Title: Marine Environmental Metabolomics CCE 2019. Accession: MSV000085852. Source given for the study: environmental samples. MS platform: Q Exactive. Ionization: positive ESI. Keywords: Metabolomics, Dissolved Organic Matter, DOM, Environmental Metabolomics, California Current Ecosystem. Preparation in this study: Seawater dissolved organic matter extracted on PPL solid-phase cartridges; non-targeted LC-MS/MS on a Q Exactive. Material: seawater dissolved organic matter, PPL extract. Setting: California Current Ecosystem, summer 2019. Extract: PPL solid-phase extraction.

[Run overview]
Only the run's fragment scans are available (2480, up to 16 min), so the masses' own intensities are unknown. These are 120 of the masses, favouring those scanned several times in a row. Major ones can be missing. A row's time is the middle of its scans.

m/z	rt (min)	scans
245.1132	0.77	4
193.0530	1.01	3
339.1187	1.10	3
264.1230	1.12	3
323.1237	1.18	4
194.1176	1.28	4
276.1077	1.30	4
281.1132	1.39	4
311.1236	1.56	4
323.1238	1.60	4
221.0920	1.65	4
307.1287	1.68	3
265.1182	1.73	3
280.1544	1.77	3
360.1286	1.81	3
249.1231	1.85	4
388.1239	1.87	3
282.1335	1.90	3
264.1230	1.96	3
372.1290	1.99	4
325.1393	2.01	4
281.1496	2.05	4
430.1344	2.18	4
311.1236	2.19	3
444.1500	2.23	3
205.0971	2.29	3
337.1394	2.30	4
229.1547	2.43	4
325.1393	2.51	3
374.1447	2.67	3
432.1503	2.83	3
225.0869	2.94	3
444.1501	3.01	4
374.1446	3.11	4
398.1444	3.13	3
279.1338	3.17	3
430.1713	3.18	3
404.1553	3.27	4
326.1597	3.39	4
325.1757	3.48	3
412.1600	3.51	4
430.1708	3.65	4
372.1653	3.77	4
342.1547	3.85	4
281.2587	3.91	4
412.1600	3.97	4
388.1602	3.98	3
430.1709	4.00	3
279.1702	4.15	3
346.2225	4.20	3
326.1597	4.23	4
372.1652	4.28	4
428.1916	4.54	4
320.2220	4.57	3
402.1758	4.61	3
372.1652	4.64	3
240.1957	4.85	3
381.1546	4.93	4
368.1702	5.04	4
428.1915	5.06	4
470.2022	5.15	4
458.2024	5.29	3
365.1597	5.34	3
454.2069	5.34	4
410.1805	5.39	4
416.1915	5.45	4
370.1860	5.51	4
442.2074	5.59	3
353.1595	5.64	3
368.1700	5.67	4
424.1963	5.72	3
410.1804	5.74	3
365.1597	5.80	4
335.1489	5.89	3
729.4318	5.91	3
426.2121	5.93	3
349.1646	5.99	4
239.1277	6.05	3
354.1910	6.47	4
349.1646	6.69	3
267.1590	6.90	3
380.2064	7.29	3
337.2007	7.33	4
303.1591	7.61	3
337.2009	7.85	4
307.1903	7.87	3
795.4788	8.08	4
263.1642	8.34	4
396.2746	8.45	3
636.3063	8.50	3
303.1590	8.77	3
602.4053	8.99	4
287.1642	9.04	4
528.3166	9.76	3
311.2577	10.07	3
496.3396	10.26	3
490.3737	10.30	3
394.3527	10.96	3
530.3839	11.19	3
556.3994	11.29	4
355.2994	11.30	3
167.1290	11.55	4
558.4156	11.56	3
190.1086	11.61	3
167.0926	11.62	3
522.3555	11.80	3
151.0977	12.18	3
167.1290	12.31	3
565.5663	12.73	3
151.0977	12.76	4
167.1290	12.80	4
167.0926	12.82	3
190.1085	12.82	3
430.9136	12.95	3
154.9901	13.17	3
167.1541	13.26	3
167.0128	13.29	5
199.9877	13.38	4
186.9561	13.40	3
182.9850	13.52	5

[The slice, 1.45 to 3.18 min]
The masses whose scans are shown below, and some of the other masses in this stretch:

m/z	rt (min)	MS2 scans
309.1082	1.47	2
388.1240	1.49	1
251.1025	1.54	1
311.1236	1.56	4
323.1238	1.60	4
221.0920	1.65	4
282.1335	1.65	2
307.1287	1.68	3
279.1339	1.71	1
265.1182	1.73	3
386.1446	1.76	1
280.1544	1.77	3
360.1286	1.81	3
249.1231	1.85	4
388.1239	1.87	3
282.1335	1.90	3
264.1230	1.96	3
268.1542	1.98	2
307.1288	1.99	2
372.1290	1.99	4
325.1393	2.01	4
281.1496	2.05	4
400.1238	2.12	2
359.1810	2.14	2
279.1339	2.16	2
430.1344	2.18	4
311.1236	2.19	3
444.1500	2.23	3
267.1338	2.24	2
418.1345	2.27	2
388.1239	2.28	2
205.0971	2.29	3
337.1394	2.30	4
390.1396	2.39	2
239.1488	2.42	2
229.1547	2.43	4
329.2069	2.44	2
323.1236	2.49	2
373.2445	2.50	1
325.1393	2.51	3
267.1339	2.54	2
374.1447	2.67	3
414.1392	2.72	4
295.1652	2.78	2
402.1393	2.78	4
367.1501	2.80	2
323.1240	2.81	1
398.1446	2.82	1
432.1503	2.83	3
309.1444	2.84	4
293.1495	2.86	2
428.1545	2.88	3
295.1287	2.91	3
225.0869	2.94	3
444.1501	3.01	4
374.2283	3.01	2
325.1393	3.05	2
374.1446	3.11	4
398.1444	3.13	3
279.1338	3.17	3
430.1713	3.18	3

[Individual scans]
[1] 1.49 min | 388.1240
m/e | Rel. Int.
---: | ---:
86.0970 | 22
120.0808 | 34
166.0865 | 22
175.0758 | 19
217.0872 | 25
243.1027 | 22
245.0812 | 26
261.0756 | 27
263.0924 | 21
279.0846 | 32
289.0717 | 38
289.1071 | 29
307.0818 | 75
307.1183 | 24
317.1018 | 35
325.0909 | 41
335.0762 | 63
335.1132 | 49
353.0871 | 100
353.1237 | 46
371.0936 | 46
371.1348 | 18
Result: The ion is C16H22NO10+.
Peaks: m/z 166.0865 C9H12NO2+; m/z 175.0758 C11H11O2+; m/z 217.0872 C13H13O3+; m/z 243.1027 C15H15O3+; m/z 245.0812 C14H13O4+; m/z 261.0756 C14H13O5+; m/z 263.0924 C14H15O5+; m/z 289.0717 C15H13O6+; m/z 307.0818 C15H15O7+; m/z 335.0762 C16H15O8+; m/z 353.0871 C16H17O9+

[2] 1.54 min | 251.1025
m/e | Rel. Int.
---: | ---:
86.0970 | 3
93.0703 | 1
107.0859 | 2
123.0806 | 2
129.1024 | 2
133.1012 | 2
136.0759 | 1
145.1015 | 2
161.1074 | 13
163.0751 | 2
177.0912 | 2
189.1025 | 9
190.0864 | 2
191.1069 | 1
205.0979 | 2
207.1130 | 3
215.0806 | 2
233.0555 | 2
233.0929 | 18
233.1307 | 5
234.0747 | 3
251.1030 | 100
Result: The ion is C12H15N2O4+.
Peaks: m/z 93.0703 C7H9+; m/z 107.0859 C8H11+; m/z 123.0806 C8H11O+; m/z 136.0759 C8H10NO+; m/z 161.1074 C10H13N2+; m/z 163.0751 C10H11O2+; m/z 177.0912 C11H13O2+; m/z 189.1025 C11H13N2O+; m/z 190.0864 C11H12NO2+; m/z 205.0979 C11H13N2O2+; m/z 207.1130 C11H15N2O2+; m/z 233.0929 C12H13N2O3+; m/z 251.1030 precursor

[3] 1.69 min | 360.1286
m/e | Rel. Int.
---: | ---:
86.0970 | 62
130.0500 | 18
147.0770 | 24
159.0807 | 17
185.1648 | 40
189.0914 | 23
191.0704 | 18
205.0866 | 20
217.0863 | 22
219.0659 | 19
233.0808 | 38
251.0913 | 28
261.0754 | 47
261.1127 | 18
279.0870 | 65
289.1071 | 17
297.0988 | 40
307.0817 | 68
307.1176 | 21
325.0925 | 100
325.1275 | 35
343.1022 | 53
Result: The ion is C15H22NO9+.
Peaks: m/z 159.0807 C11H11O+; m/z 189.0914 C12H13O2+; m/z 191.0704 C11H11O3+; m/z 205.0866 C12H13O3+; m/z 217.0863 C13H13O3+; m/z 219.0659 C12H11O4+; m/z 233.0808 C13H13O4+; m/z 251.0913 C13H15O5+; m/z 279.0870 C14H15O6+; m/z 307.0817 C15H15O7+; m/z 325.0925 C15H17O8+

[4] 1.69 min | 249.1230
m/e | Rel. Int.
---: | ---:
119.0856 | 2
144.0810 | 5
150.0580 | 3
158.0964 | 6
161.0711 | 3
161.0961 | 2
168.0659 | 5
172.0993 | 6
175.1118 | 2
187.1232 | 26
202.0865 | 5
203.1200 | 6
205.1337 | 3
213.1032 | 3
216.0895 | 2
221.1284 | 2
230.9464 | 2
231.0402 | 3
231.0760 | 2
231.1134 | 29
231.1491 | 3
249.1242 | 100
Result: The ion is C13H17N2O3+.
Peaks: m/z 119.0856 C9H11+; m/z 144.0810 C10H10N+; m/z 158.0964 C11H12N+; m/z 161.0711 C9H9N2O+; m/z 161.0961 C11H13O+; m/z 168.0659 C8H10NO3+; m/z 172.0993 C11H12N2+•; m/z 175.1118 C12H15O+; m/z 187.1232 C12H15N2+; m/z 202.0865 C12H12NO2+; m/z 205.1337 C12H17N2O+; m/z 213.1032 C13H13N2O+; m/z 221.1284 C12H17N2O2+; m/z 231.1134 C13H15N2O2+; m/z 249.1242 precursor

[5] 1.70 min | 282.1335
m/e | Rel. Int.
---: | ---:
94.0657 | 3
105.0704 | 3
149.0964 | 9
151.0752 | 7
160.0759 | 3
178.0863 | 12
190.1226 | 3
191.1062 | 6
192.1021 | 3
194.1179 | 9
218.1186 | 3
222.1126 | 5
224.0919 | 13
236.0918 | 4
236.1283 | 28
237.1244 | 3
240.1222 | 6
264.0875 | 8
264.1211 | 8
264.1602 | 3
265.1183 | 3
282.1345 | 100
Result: Ion C14H20NO5+, likely [M+H]+ of C14H19NO5; structure open.
Structure candidates for C14H19NO5 [M+H]+, most likely first: CC(=O)C=CC=C(C)C1CNC(C(=O)O)C1CC(=O)O (in silico) 22%; not listed 78%
Peaks: m/z 94.0657 C6H8N+; m/z 105.0704 C8H9+; m/z 149.0964 C10H13O+; m/z 151.0752 C9H11O2+; m/z 160.0759 C10H10NO+; m/z 178.0863 C10H12NO2+; m/z 190.1226 C12H16NO+; m/z 191.1062 C12H15O2+; m/z 192.1021 C11H14NO2+; m/z 194.1179 C11H16NO2+; m/z 218.1186 C13H16NO2+; m/z 222.1126 C12H16NO3+; m/z 224.0919 C11H14NO4+; m/z 236.0918 C12H14NO4+; m/z 236.1283 C13H18NO3+; m/z 282.1345 precursor

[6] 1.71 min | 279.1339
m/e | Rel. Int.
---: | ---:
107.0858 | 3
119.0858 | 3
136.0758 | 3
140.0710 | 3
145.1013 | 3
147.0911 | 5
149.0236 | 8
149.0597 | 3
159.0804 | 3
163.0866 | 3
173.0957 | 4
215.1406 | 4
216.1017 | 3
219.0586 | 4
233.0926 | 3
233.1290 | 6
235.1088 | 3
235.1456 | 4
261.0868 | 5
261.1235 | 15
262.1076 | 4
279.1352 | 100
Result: Ion formula probably C14H19N2O4+.
Peaks: m/z 107.0858 C8H11+; m/z 119.0858 C9H11+; m/z 136.0758 C8H10NO+; m/z 140.0710 C7H10NO2+; m/z 147.0911 C9H11N2+; m/z 149.0236 C8H5O3+; m/z 149.0597 C9H9O2+; m/z 159.0804 C11H11O+; m/z 163.0866 C9H11N2O+; m/z 173.0957 C12H13O+; m/z 216.1017 C13H14NO2+; m/z 233.0926 C12H13N2O3+; m/z 233.1290 C13H17N2O2+; m/z 235.1088 C12H15N2O3+; m/z 235.1456 C13H19N2O2+; m/z 261.1235 C14H17N2O3+; m/z 262.1076 C14H16NO4+; m/z 279.1352 precursor

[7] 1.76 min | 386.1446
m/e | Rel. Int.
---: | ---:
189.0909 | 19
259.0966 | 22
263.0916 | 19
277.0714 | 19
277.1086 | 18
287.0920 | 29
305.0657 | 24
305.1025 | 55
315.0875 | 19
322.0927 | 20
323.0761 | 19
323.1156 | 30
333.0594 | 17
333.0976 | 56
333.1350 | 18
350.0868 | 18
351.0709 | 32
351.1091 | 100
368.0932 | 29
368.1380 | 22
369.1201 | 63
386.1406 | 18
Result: The ion is C17H24NO9+.
Peaks: m/z 189.0909 C12H13O2+; m/z 259.0966 C15H15O4+; m/z 263.0916 C14H15O5+; m/z 277.0714 C14H13O6+; m/z 277.1086 C15H17O5+; m/z 287.0920 C16H15O5+; m/z 305.0657 C15H13O7+; m/z 305.1025 C16H17O6+; m/z 315.0875 C17H15O6+; m/z 322.0927 C15H16NO7+; m/z 323.0761 C15H15O8+; m/z 333.0976 C17H17O7+; m/z 351.1091 C17H19O8+

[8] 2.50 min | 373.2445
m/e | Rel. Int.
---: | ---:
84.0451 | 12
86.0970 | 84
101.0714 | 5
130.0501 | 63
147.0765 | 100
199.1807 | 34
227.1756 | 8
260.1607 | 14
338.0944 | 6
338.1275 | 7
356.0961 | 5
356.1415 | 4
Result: Ion C17H33N4O5+, likely [M+H]+ of C17H32N4O5; structure open.
Structure candidates for C17H32N4O5 [M+H]+, most likely first: Leu-Leu-Gln, CC(C)CC(N)C(=O)NC(CC(C)C)C(=O)NC(CCC(N)=O)C(=O)O 12%; Ile-Ile-Gln, CCC(C)C(N)C(=O)NC(C(=O)NC(CCC(N)=O)C(=O)O)C(C)CC 9%; Leu-Ile-Gln, CCC(C)C(NC(=O)C(N)CC(C)C)C(=O)NC(CCC(N)=O)C(=O)O 8%; Ile-Leu-Gln, CCC(C)C(N)C(=O)NC(CC(C)C)C(=O)NC(CCC(N)=O)C(=O)O 7%; not listed 64%
Peaks: m/z 84.0451 C4H6NO+; m/z 86.0970 C5H12N+; m/z 101.0714 C4H9N2O+; m/z 130.0501 C5H8NO3+; m/z 147.0765 C5H11N2O3+; m/z 199.1807 C11H23N2O+; m/z 227.1756 C12H23N2O2+; m/z 260.1607 C11H22N3O4+

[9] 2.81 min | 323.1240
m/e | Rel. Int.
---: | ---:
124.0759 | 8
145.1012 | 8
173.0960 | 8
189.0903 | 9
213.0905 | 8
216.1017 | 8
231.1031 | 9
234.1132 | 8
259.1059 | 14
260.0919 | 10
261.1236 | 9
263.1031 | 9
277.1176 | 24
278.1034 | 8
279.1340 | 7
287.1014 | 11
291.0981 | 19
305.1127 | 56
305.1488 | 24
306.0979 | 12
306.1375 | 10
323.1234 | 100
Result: The ion is C15H19N2O6+.
Peaks: m/z 124.0759 C7H10NO+; m/z 173.0960 C12H13O+; m/z 216.1017 C13H14NO2+; m/z 231.1031 C14H15O3+; m/z 234.1132 C13H16NO3+; m/z 259.1059 C11H17NO6+•; m/z 260.0919 C14H14NO4+; m/z 261.1236 C14H17N2O3+; m/z 263.1031 C13H15N2O4+; m/z 278.1034 C14H16NO5+; m/z 279.1340 C14H19N2O4+; m/z 291.0981 C14H15N2O5+; m/z 306.0979 C15H16NO6+; m/z 323.1234 precursor

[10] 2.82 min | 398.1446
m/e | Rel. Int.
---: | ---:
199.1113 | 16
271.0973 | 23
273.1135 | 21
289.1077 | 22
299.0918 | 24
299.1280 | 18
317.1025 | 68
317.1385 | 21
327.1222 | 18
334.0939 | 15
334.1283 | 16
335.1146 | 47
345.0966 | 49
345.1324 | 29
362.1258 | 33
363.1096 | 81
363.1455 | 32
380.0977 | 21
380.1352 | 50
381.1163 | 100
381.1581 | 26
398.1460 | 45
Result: The ion is C18H24NO9+.

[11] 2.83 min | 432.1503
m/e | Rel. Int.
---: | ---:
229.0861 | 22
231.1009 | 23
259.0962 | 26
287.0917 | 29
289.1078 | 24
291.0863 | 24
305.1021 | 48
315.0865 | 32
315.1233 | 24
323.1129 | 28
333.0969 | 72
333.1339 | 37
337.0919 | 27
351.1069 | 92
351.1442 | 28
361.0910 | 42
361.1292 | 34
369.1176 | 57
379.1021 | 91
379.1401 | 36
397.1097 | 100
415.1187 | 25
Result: Ion C18H26NO11+, likely [M+NH4]+ of C18H22O11; structure open.

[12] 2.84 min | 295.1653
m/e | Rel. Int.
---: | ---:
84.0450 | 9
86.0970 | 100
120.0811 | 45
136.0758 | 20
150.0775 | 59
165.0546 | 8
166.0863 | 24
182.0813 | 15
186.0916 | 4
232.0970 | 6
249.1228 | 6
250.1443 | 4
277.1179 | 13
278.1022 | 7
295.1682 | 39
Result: Ion C15H23N2O4+, likely [M+H]+ of C15H22N2O4; structure open.
Structure candidates for C15H22N2O4 [M+H]+, most likely first: H-Leu-Tyr-OH, CC(C)CC(N)C(=O)NC(Cc1ccc(O)cc1)C(=O)O 19%; Ile-Tyr, CCC(C)C(N)C(=O)NC(Cc1ccc(O)cc1)C(=O)O 6%; not listed 75%
Peaks: m/z 84.0450 C4H6NO+; m/z 86.0970 C5H12N+; m/z 120.0811 C8H10N+; m/z 136.0758 C8H10NO+; m/z 165.0546 C9H9O3+; m/z 166.0863 C9H12NO2+; m/z 182.0813 C9H12NO3+; m/z 186.0916 C12H12NO+; m/z 232.0970 C13H14NO3+; m/z 250.1443 C14H20NO3+; m/z 295.1682 precursor

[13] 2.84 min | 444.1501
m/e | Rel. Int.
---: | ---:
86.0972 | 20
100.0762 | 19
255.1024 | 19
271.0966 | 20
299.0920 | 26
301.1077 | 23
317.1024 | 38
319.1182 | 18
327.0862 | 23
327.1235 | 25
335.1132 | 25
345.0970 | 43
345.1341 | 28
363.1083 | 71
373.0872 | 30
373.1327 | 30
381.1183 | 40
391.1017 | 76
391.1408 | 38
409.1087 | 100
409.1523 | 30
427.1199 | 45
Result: Ion C19H26NO11+, likely [M+NH4]+ of C19H22O11; structure open.
Peaks: m/z 255.1024 C16H15O3+; m/z 271.0966 C16H15O4+; m/z 299.0920 C17H15O5+; m/z 301.1077 C17H17O5+; m/z 317.1024 C17H17O6+; m/z 319.1182 C17H19O6+; m/z 335.1132 C17H19O7+; m/z 345.0970 C18H17O7+; m/z 363.1083 C18H19O8+; m/z 381.1183 C18H21O9+

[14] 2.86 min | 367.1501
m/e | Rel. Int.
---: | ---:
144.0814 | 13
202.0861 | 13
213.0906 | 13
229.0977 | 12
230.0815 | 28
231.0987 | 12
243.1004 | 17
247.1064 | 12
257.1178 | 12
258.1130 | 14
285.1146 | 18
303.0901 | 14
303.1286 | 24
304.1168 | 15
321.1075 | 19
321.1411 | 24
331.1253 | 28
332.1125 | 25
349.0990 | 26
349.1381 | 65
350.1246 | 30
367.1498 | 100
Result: Ion C17H23N2O7+, likely [M+H]+ of C17H22N2O7; structure open.

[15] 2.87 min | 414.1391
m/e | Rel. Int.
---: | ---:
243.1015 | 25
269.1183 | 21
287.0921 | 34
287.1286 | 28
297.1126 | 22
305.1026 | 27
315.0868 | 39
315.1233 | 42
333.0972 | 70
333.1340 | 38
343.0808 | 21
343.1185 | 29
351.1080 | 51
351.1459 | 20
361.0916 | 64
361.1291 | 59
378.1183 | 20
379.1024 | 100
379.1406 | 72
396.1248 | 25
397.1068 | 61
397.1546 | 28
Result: The ion is C18H24NO10+.

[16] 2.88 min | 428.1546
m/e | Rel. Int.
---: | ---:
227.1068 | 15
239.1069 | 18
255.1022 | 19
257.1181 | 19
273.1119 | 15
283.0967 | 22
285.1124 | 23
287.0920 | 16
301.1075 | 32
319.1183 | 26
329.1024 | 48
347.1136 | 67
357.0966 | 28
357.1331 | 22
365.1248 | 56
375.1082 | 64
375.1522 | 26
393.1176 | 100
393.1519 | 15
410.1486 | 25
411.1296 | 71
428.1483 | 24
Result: Ion C19H26NO10+, likely [M+NH4]+ of C19H22O10; structure open.
Peaks: m/z 227.1068 C15H15O2+; m/z 239.1069 C16H15O2+; m/z 255.1022 C16H15O3+; m/z 257.1181 C16H17O3+; m/z 273.1119 C16H17O4+; m/z 283.0967 C17H15O4+; m/z 285.1124 C17H17O4+; m/z 287.0920 C16H15O5+; m/z 301.1075 C17H17O5+; m/z 319.1183 C17H19O6+; m/z 329.1024 C18H17O6+; m/z 347.1136 C18H19O7+; m/z 365.1248 C18H21O8+; m/z 375.1082 C19H19O8+; m/z 411.1296 C19H23O10+

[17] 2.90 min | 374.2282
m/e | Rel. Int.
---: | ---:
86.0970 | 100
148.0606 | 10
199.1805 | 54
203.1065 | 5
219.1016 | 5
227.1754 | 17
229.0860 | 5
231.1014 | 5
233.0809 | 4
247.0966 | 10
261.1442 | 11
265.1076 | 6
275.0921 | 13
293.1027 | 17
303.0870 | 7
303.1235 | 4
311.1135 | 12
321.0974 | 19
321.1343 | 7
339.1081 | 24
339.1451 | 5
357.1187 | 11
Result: Ion formula probably C17H32N3O6+.
Structure candidates for C17H31N3O6 [M+H]+, most likely first: Leu-Leu-Glu, CC(C)CC(N)C(=O)NC(CC(C)C)C(=O)NC(CCC(=O)O)C(=O)O 20%; Ile-Ile-Glu, CCC(C)C(N)C(=O)NC(C(=O)NC(CCC(=O)O)C(=O)O)C(C)CC 6%; Leu-Ile-Glu, CCC(C)C(NC(=O)C(N)CC(C)C)C(=O)NC(CCC(=O)O)C(=O)O 6%; Ile-Leu-Glu, CCC(C)C(N)C(=O)NC(CC(C)C)C(=O)NC(CCC(=O)O)C(=O)O 4%; not listed 64%
Peaks: m/z 86.0970 C5H12N+; m/z 148.0606 C5H10NO4+; m/z 199.1805 C11H23N2O+; m/z 203.1065 C13H15O2+; m/z 227.1754 C12H23N2O2+; m/z 231.1014 C14H15O3+; m/z 261.1442 C11H21N2O5+

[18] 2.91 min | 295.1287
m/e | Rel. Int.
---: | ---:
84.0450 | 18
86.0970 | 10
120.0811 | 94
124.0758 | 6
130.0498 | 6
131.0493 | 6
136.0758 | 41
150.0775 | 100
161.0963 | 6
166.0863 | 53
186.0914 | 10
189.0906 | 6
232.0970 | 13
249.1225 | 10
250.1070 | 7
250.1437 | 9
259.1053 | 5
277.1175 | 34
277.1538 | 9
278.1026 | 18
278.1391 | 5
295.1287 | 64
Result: [M+H]+ of C14H18N2O5, probably Glutamylphenylalanine, NC(CCC(=O)NC(Cc1ccccc1)C(=O)O)C(=O)O.
Structure candidates for C14H18N2O5 [M+H]+, most likely first: Glutamylphenylalanine, NC(CCC(=O)NC(Cc1ccccc1)C(=O)O)C(=O)O 77%; not listed 23%
Peaks: m/z 84.0450 C4H6NO+; m/z 86.0970 C5H12N+; m/z 120.0811 C8H10N+ phenylalanine immonium; m/z 124.0758 C7H10NO+; m/z 130.0498 C5H8NO3+ (*C(=O)CCC(N)C(=O)O); m/z 131.0493 C9H7O+; m/z 136.0758 C8H10NO+; m/z 161.0963 C11H13O+; m/z 166.0863 C9H12NO2+ (*NC(Cc1ccccc1)C(=O)O); m/z 186.0914 C12H12NO+; m/z 189.0906 C12H13O2+; m/z 232.0970 C13H14NO3+; m/z 278.1026 C14H16NO5+; m/z 295.1287 precursor

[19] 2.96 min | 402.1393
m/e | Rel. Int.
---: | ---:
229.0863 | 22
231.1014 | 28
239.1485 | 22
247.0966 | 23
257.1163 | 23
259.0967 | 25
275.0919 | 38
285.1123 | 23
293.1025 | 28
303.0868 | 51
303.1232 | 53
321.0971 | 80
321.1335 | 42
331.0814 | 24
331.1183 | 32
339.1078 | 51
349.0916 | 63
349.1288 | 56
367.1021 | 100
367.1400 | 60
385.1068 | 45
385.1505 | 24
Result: Ion C17H24NO10+, likely [M+NH4]+ of C17H20O10; structure open.
Peaks: m/z 229.0863 C14H13O3+; m/z 231.1014 C14H15O3+; m/z 247.0966 C14H15O4+; m/z 259.0967 C15H15O4+; m/z 275.0919 C15H15O5+; m/z 293.1025 C15H17O6+; m/z 303.0868 C16H15O6+; m/z 321.0971 C16H17O7+; m/z 331.0814 C17H15O7+; m/z 339.1078 C16H19O8+

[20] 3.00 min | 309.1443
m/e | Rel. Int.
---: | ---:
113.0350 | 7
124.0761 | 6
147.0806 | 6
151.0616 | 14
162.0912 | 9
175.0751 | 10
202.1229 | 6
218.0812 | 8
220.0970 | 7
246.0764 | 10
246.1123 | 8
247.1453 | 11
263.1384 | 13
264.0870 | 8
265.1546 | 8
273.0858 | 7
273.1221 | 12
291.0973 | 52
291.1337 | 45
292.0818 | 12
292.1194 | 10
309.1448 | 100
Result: The ion is C15H21N2O5+.

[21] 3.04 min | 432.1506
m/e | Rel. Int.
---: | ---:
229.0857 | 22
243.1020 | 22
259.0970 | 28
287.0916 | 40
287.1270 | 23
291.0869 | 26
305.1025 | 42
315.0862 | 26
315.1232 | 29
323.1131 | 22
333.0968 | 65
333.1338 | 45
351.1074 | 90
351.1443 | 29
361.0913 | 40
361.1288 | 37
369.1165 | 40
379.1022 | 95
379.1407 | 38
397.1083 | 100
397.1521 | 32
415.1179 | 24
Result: Ion C18H26NO11+, likely [M+NH4]+ of C18H22O11; structure open.

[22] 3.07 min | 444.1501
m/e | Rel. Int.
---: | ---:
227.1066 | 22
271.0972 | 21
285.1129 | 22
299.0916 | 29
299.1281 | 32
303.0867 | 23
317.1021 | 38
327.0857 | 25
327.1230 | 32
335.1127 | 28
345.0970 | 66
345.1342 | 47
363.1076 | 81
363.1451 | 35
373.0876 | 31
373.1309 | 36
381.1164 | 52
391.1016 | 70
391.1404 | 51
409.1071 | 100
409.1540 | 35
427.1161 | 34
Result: The ion is C19H26NO11+.
Peaks: m/z 227.1066 C15H15O2+; m/z 271.0972 C16H15O4+; m/z 285.1129 C17H17O4+; m/z 299.0916 C17H15O5+; m/z 299.1281 C18H19O4+; m/z 303.0867 C16H15O6+; m/z 317.1021 C17H17O6+; m/z 335.1127 C17H19O7+; m/z 345.0970 C18H17O7+; m/z 363.1076 C18H19O8+

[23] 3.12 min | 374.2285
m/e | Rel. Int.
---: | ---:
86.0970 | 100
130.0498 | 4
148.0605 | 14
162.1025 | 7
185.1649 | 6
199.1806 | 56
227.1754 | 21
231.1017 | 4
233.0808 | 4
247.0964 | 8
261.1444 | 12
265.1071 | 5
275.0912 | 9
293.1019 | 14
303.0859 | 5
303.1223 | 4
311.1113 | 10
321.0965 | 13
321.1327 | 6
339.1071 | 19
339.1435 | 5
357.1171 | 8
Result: Ion C17H32N3O6+, likely [M+H]+ of C17H31N3O6; structure open.
Structure candidates for C17H31N3O6 [M+H]+, most likely first: Leu-Leu-Glu, CC(C)CC(N)C(=O)NC(CC(C)C)C(=O)NC(CCC(=O)O)C(=O)O 29%; Leu-Ile-Glu, CCC(C)C(NC(=O)C(N)CC(C)C)C(=O)NC(CCC(=O)O)C(=O)O 14%; Ile-Ile-Glu, CCC(C)C(N)C(=O)NC(C(=O)NC(CCC(=O)O)C(=O)O)C(C)CC 11%; Ile-Leu-Glu, CCC(C)C(N)C(=O)NC(CC(C)C)C(=O)NC(CCC(=O)O)C(=O)O 7%; not listed 39%
Peaks: m/z 86.0970 C5H12N+; m/z 130.0498 C5H8NO3+; m/z 148.0605 C5H10NO4+; m/z 162.1025 C9H12N3+; m/z 185.1649 C10H21N2O+; m/z 199.1806 C11H23N2O+; m/z 227.1754 C12H23N2O2+; m/z 231.1017 C14H15O3+; m/z 261.1444 C11H21N2O5+

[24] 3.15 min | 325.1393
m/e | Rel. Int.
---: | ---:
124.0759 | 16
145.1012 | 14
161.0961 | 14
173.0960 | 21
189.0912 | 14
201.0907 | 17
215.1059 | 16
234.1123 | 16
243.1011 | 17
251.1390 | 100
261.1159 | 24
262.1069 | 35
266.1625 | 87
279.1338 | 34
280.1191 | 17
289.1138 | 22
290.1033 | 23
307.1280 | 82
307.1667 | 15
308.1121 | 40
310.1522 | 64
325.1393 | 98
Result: The ion is C15H21N2O6+.

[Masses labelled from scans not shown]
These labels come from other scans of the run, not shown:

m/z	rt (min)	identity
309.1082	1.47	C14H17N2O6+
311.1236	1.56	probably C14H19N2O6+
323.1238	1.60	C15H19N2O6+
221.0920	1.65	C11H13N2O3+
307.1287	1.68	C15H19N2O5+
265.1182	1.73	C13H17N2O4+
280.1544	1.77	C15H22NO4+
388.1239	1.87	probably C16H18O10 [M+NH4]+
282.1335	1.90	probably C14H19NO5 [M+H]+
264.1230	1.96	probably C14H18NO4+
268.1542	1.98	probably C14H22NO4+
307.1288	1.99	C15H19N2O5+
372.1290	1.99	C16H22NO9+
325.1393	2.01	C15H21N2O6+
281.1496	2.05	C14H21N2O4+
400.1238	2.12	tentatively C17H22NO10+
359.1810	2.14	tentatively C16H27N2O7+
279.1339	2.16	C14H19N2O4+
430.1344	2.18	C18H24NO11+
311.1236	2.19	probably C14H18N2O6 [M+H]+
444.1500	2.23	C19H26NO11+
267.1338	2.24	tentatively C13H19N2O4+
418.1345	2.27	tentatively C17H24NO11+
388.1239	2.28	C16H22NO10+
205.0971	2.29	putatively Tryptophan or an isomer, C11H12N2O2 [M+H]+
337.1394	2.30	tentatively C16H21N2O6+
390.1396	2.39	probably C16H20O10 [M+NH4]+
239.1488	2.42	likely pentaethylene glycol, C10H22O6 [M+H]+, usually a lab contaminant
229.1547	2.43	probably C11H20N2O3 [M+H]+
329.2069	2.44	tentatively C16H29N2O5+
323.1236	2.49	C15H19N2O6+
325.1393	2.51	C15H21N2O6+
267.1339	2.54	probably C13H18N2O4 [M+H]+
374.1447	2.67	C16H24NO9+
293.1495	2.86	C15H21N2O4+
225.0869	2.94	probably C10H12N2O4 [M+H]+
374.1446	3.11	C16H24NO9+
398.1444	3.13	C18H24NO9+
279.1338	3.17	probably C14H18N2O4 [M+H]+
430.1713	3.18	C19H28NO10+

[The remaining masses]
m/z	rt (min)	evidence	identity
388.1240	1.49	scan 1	C16H22NO10+
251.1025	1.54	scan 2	C12H15N2O4+
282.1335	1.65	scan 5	probably C14H19NO5 [M+H]+
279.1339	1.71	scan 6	tentatively C14H19N2O4+
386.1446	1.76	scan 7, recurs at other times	C17H24NO9+ (perhaps background, or a peak's tail)
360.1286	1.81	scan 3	C15H22NO9+
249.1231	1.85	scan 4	C13H17N2O3+
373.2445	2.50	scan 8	probably C17H32N4O5 [M+H]+
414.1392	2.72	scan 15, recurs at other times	probably C18H24NO10+ (perhaps background, or a peak's tail)
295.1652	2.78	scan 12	probably C15H22N2O4 [M+H]+
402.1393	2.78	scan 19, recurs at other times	probably C17H20O10 [M+NH4]+ (perhaps background, or a peak's tail)
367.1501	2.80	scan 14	probably C17H22N2O7 [M+H]+
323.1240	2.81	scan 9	C15H19N2O6+
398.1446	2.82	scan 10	probably C18H24NO9+
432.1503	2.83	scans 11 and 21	probably C18H22O11 [M+NH4]+
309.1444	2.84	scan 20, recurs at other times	probably C15H21N2O5+ (perhaps background, or a peak's tail)
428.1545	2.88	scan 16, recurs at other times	probably C19H22O10 [M+NH4]+ (perhaps background, or a peak's tail)
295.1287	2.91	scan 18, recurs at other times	likely Glutamylphenylalanine, C14H18N2O5 [M+H]+ (perhaps background, or a peak's tail)
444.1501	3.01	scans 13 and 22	probably C19H22O11 [M+NH4]+
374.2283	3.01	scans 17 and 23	probably C17H31N3O6 [M+H]+
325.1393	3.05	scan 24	probably C15H21N2O6+